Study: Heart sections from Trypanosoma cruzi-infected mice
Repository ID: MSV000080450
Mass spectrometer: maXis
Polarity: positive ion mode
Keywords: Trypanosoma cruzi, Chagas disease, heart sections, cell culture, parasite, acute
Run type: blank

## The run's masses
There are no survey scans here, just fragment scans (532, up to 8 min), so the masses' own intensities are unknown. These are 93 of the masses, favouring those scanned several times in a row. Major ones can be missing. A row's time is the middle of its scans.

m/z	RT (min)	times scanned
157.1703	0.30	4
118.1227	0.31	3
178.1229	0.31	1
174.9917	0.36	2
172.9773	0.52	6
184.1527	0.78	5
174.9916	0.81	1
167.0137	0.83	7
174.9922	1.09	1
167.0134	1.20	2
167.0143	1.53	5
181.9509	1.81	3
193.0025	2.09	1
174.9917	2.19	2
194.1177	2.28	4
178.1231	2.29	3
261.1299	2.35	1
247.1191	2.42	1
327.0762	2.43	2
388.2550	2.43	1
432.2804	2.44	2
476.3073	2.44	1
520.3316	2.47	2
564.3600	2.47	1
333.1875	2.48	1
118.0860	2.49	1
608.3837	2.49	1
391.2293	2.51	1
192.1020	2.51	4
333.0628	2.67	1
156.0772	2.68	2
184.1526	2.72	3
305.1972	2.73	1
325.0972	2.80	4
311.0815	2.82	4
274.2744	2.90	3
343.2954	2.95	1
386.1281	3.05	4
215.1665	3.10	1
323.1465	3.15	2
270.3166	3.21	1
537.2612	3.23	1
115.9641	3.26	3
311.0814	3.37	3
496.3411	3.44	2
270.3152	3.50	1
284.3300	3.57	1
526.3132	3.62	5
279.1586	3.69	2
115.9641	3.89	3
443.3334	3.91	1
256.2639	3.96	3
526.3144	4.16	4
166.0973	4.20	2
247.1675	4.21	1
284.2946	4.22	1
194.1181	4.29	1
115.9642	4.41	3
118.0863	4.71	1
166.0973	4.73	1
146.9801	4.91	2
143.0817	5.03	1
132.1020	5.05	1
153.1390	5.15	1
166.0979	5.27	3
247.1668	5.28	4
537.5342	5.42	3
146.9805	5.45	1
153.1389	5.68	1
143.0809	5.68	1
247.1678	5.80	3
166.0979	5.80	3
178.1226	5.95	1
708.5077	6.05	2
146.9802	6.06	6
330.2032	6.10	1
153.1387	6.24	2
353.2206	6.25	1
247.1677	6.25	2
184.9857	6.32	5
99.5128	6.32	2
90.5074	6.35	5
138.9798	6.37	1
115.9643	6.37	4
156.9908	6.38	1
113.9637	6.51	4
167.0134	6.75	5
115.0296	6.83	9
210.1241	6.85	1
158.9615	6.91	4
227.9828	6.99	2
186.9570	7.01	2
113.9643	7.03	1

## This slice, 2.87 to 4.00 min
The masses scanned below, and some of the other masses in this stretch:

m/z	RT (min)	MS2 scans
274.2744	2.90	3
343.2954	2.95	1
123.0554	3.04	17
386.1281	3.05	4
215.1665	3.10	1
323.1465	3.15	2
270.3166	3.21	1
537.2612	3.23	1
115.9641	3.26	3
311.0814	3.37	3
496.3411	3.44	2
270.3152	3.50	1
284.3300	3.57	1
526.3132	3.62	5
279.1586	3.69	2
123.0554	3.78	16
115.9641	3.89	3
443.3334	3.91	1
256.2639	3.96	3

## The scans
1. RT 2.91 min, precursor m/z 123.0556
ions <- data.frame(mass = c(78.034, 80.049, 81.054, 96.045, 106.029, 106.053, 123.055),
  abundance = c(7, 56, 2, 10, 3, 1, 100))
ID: Best structure, with high confidence: Nicotinamide, NC(=O)c1cccnc1 (C6H6N2O, [M+H]+). Estimated probability 0.91. Class: Pyridines and derivatives.
Ranked candidates for C6H6N2O [M+H]+:
  Nicotinamide, NC(=O)c1cccnc1, p=91%
  none of these, p=9%
Peak assignments:
  78.034: C5H4N+
  80.049: C5H6N+
  96.045: C5H6NO+
  106.029: C6H4NO+
  123.055: C6H7N2O+ (precursor)

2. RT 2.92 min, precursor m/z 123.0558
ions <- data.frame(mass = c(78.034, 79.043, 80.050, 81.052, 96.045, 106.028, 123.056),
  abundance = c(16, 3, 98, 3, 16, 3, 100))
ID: Best structure, with high confidence: Nicotinamide, NC(=O)c1cccnc1 (C6H6N2O, [M+H]+). Estimated probability 0.91.
Ranked candidates for C6H6N2O [M+H]+:
  Nicotinamide, NC(=O)c1cccnc1, p=91%
  none of these, p=9%
Peak assignments:
  78.034: C5H4N+
  80.050: C5H6N+
  96.045: C5H6NO+
  123.056: C6H7N2O+ (precursor)

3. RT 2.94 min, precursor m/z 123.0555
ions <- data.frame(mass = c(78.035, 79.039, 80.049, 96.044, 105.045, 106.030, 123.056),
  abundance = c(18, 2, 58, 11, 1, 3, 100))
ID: Best structure, with high confidence: Nicotinamide, NC(=O)c1cccnc1 (C6H6N2O, [M+H]+). Estimated probability 0.91.
Ranked candidates for C6H6N2O [M+H]+:
  Nicotinamide, NC(=O)c1cccnc1, p=91%
  none of these, p=9%
Peak assignments:
  78.035: C5H4N+
  80.049: C5H6N+
  96.044: C5H6NO+
  106.030: C6H4NO+
  123.056: C6H7N2O+ (precursor)

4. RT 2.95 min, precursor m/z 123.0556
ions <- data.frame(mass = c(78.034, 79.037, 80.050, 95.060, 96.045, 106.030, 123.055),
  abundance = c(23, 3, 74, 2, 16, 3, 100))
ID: Best structure, with high confidence: Nicotinamide, NC(=O)c1cccnc1 (C6H6N2O, [M+H]+). Estimated probability 0.91.
Ranked candidates for C6H6N2O [M+H]+:
  Nicotinamide, NC(=O)c1cccnc1, p=91%
  none of these, p=9%
Peak assignments:
  78.034: C5H4N+
  80.050: C5H6N+
  96.045: C5H6NO+
  106.030: C6H4NO+
  123.055: C6H7N2O+ (precursor)

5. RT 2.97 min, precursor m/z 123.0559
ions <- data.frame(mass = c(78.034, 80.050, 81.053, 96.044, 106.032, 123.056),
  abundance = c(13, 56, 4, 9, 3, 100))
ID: Best structure, with high confidence: Nicotinamide, NC(=O)c1cccnc1 (C6H6N2O, [M+H]+). Estimated probability 0.90.
Ranked candidates for C6H6N2O [M+H]+:
  Nicotinamide, NC(=O)c1cccnc1, p=90%
  none of these, p=10%
Peak assignments:
  78.034: C5H4N+
  80.050: C5H6N+
  96.044: C5H6NO+
  123.056: C6H7N2O+ (precursor)

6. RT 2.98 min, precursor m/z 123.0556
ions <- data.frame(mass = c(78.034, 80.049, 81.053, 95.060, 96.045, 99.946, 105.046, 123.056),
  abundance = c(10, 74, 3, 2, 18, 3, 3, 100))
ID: Best structure, with high confidence: Nicotinamide, NC(=O)c1cccnc1 (C6H6N2O, [M+H]+). Estimated probability 0.90. Class: Pyridines and derivatives.
Ranked candidates for C6H6N2O [M+H]+:
  Nicotinamide, NC(=O)c1cccnc1, p=90%
  none of these, p=10%
Peak assignments:
  78.034: C5H4N+
  80.049: C5H6N+
  96.045: C5H6NO+
  123.056: C6H7N2O+ (precursor)

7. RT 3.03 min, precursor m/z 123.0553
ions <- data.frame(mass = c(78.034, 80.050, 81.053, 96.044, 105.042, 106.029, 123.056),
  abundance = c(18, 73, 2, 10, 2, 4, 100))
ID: Composition C6H7N2O+; not identified further. Estimated probability 1.00.
Peak assignments:
  78.034: C5H4N+
  80.050: C5H6N+
  96.044: C5H6NO+
  106.029: C6H4NO+
  123.056: C6H7N2O+ (precursor)

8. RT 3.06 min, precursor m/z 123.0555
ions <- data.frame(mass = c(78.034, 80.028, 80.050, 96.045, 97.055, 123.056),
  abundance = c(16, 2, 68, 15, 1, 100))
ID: Best structure, with high confidence: Nicotinamide, NC(=O)c1cccnc1 (C6H6N2O, [M+H]+). Estimated probability 0.90.
Ranked candidates for C6H6N2O [M+H]+:
  Nicotinamide, NC(=O)c1cccnc1, p=90%
  none of these, p=10%
Peak assignments:
  78.034: C5H4N+
  80.050: C5H6N+
  96.045: C5H6NO+
  123.056: C6H7N2O+ (precursor)

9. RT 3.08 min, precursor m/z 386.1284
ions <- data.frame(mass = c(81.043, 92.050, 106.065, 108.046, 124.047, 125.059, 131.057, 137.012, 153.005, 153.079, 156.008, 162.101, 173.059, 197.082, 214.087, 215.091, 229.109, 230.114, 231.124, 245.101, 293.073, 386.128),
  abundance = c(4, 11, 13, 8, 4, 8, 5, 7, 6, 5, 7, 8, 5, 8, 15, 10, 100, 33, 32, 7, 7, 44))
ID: Likely formula C18H19N5O3S ([M+H]+, ion C18H20N5O3S+). Estimated probability 0.96.
Ranked candidates for C18H19N5O3S [M+H]+:
  COc1cc(NS(=O)(=O)c2ccc(N)cc2)nc(N(C)c2ccccc2)n1 (in silico), p=10%
  none of these, p=90%
Peak assignments:
  81.043: C4H5N2+
  92.050: C6H6N+
  106.065: C7H8N+
  108.046: C6H6NO+
  153.005: C4HN4O3+
  162.101: C9H12N3+
  173.059: C11H9O2+
  197.082: C11H9N4+
  214.087: C13H12NO2+
  229.109: C12H13N4O+
  231.124: C12H15N4O+
  245.101: C15H17OS+
  386.128: C18H20N5O3S+ (precursor)

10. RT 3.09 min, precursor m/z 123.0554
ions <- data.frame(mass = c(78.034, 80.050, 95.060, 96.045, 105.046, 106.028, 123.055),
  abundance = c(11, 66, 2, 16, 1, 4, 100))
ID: Composition C6H7N2O+; not identified further. Estimated probability 1.00.
Peak assignments:
  78.034: C5H4N+
  80.050: C5H6N+
  96.045: C5H6NO+
  106.028: C6H4NO+
  123.055: C6H7N2O+ (precursor)

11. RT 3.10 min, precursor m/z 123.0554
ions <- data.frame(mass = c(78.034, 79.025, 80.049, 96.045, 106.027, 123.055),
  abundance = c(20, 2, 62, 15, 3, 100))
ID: Composition C6H7N2O+; not identified further. Estimated probability 1.00. Class: Pyridines and derivatives.
Peak assignments:
  78.034: C5H4N+
  80.049: C5H6N+
  96.045: C5H6NO+
  106.027: C6H4NO+
  123.055: C6H7N2O+ (precursor)

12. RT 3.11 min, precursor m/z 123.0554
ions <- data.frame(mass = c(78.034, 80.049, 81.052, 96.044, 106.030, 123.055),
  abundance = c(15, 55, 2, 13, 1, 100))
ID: Composition C6H7N2O+; not identified further. Estimated probability 1.00.
Peak assignments:
  78.034: C5H4N+
  80.049: C5H6N+
  96.044: C5H6NO+
  123.055: C6H7N2O+ (precursor)

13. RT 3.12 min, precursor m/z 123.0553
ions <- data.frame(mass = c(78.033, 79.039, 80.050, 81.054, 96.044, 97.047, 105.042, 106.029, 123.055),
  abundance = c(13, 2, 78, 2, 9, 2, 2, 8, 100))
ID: Composition C6H7N2O+; not identified further. Estimated probability 1.00.
Peak assignments:
  78.033: C5H4N+
  80.050: C5H6N+
  96.044: C5H6NO+
  106.029: C6H4NO+
  123.055: C6H7N2O+ (precursor)

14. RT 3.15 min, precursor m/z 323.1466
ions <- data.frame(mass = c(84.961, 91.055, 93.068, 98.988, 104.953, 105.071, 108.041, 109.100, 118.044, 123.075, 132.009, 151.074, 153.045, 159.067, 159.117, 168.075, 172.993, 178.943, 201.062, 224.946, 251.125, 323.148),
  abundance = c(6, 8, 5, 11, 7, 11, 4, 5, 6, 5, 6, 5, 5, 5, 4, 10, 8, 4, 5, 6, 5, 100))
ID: Best ion formula, uncertain: C15H24NaO6+. A better scan would help confirm this.

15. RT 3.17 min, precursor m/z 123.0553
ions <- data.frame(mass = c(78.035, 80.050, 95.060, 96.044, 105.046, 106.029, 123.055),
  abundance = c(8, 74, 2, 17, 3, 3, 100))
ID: Composition C6H7N2O+; not identified further. Estimated probability 1.00.
Peak assignments:
  78.035: C5H4N+
  80.050: C5H6N+
  96.044: C5H6NO+
  105.046: C6H5N2+
  123.055: C6H7N2O+ (precursor)

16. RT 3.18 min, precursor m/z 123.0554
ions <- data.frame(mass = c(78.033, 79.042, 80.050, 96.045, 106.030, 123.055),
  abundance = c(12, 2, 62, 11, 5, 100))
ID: Composition C6H7N2O+; not identified further. Estimated probability 1.00. Class: Pyridines and derivatives.
Peak assignments:
  78.033: C5H4N+
  80.050: C5H6N+
  96.045: C5H6NO+
  106.030: C6H4NO+
  123.055: C6H7N2O+ (precursor)

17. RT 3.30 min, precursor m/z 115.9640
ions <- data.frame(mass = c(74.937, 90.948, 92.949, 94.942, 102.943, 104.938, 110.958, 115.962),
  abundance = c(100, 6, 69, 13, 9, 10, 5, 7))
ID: Reads as inorganic or metal-containing ion. Estimated probability 0.80.

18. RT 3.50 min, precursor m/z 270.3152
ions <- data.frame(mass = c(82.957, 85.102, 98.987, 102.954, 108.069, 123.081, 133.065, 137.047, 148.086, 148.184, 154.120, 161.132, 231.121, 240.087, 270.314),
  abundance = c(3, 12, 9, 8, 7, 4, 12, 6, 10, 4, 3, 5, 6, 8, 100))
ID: Best ion formula, uncertain: C18H40N+.

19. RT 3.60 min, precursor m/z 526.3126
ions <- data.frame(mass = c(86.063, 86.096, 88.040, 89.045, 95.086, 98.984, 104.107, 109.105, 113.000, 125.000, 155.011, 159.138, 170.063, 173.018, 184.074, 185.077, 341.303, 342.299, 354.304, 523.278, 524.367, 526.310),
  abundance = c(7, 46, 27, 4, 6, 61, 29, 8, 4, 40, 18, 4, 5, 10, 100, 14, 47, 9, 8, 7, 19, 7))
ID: Probably LPS 18:0, C24H48NO9P, as [M+H]+. Estimated probability 0.81.
Peak assignments:
  86.096: C5H12N+
  88.040: C3H6NO2+
  95.086: C7H11+
  98.984: H4O4P+
  104.107: C5H14NO+
  113.000: CH6O4P+
  125.000: C2H6O4P+
  159.138: C9H19O2+
  184.074: C5H15NO4P+
  341.303: C21H41O3+
  342.299: C20H40NO3+
  354.304: C21H40NO3+
  526.310: C24H49NO9P+ (precursor)

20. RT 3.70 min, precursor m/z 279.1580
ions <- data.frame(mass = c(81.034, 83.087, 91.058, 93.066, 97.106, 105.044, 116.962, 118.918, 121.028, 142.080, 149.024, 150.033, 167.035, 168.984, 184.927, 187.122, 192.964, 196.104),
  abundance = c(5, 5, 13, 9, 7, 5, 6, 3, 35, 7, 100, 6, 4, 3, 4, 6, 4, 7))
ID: Likely formula C16H22O4 ([M+H]+, ion C16H23O4+). Estimated probability 0.87. Class: Benzene and substituted derivatives.
Ranked candidates for C16H22O4 [M+H]+:
  Diisobutyl phthalate, CC(C)COC(=O)c1ccccc1C(=O)OCC(C)C, p=13%
  Dibutyl phthalate, CCCCOC(=O)c1ccccc1C(=O)OCCCC, p=5%
  Butyl isobutyl phthalate, CCCCOC(=O)c1ccccc1C(=O)OCC(C)C, p=5%
  Octyl hydrogen phthalate, CCCCCCCCOC(=O)c1ccccc1C(=O)O, p=4%
  none of these, p=73%
Peak assignments:
  81.034: C5H5O+
  83.087: C6H11+
  121.028: C7H5O2+
  149.024: C8H5O3+
  167.035: C8H7O4+

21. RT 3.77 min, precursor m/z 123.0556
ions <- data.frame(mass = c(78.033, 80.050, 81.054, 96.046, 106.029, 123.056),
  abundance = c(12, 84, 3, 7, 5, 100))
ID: Likely Nicotinamide, NC(=O)c1cccnc1 (C6H6N2O, [M+H]+). Estimated probability 0.90.
Ranked candidates for C6H6N2O [M+H]+:
  Nicotinamide, NC(=O)c1cccnc1, p=90%
  none of these, p=10%
Peak assignments:
  78.033: C5H4N+
  80.050: C5H6N+
  96.046: C5H6NO+
  106.029: C6H4NO+
  123.056: C6H7N2O+ (precursor)

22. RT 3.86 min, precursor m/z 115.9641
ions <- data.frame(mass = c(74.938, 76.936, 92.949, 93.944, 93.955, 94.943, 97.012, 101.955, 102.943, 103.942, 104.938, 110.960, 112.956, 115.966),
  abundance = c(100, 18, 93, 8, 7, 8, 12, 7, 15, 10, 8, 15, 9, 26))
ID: Reads as inorganic or metal-containing ion. Estimated probability 0.80.

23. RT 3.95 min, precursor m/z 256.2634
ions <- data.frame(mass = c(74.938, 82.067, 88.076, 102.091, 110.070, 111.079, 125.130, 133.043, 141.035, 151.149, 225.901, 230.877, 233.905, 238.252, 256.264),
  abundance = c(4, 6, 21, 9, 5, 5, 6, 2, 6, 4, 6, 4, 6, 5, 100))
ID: Likely formula C16H33NO ([M+H]+, ion C16H34NO+).

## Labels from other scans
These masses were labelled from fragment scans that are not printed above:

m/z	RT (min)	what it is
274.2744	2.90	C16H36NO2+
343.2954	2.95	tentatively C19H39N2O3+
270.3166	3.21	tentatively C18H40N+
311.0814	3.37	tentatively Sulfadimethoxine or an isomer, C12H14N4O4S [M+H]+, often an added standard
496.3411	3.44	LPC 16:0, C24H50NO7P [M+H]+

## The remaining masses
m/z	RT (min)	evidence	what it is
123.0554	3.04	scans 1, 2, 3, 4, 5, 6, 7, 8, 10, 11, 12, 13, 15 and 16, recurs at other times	Nicotinamide, C6H6N2O [M+H]+ (perhaps background, or a peak's tail)
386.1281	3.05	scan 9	probably C18H19N5O3S [M+H]+
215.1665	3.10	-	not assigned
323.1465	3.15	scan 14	tentatively C15H24NaO6+
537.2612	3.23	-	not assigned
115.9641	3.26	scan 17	probably an inorganic or metal-containing ion
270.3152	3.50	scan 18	tentatively C18H40N+
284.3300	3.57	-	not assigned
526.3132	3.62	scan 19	likely LPS 18:0, C24H48NO9P [M+H]+
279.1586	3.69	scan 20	probably C16H22O4 [M+H]+
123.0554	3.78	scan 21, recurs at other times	likely Nicotinamide, C6H6N2O [M+H]+ (perhaps background, or a peak's tail)
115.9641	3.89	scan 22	probably an inorganic or metal-containing ion
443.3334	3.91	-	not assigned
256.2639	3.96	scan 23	probably C16H33NO [M+H]+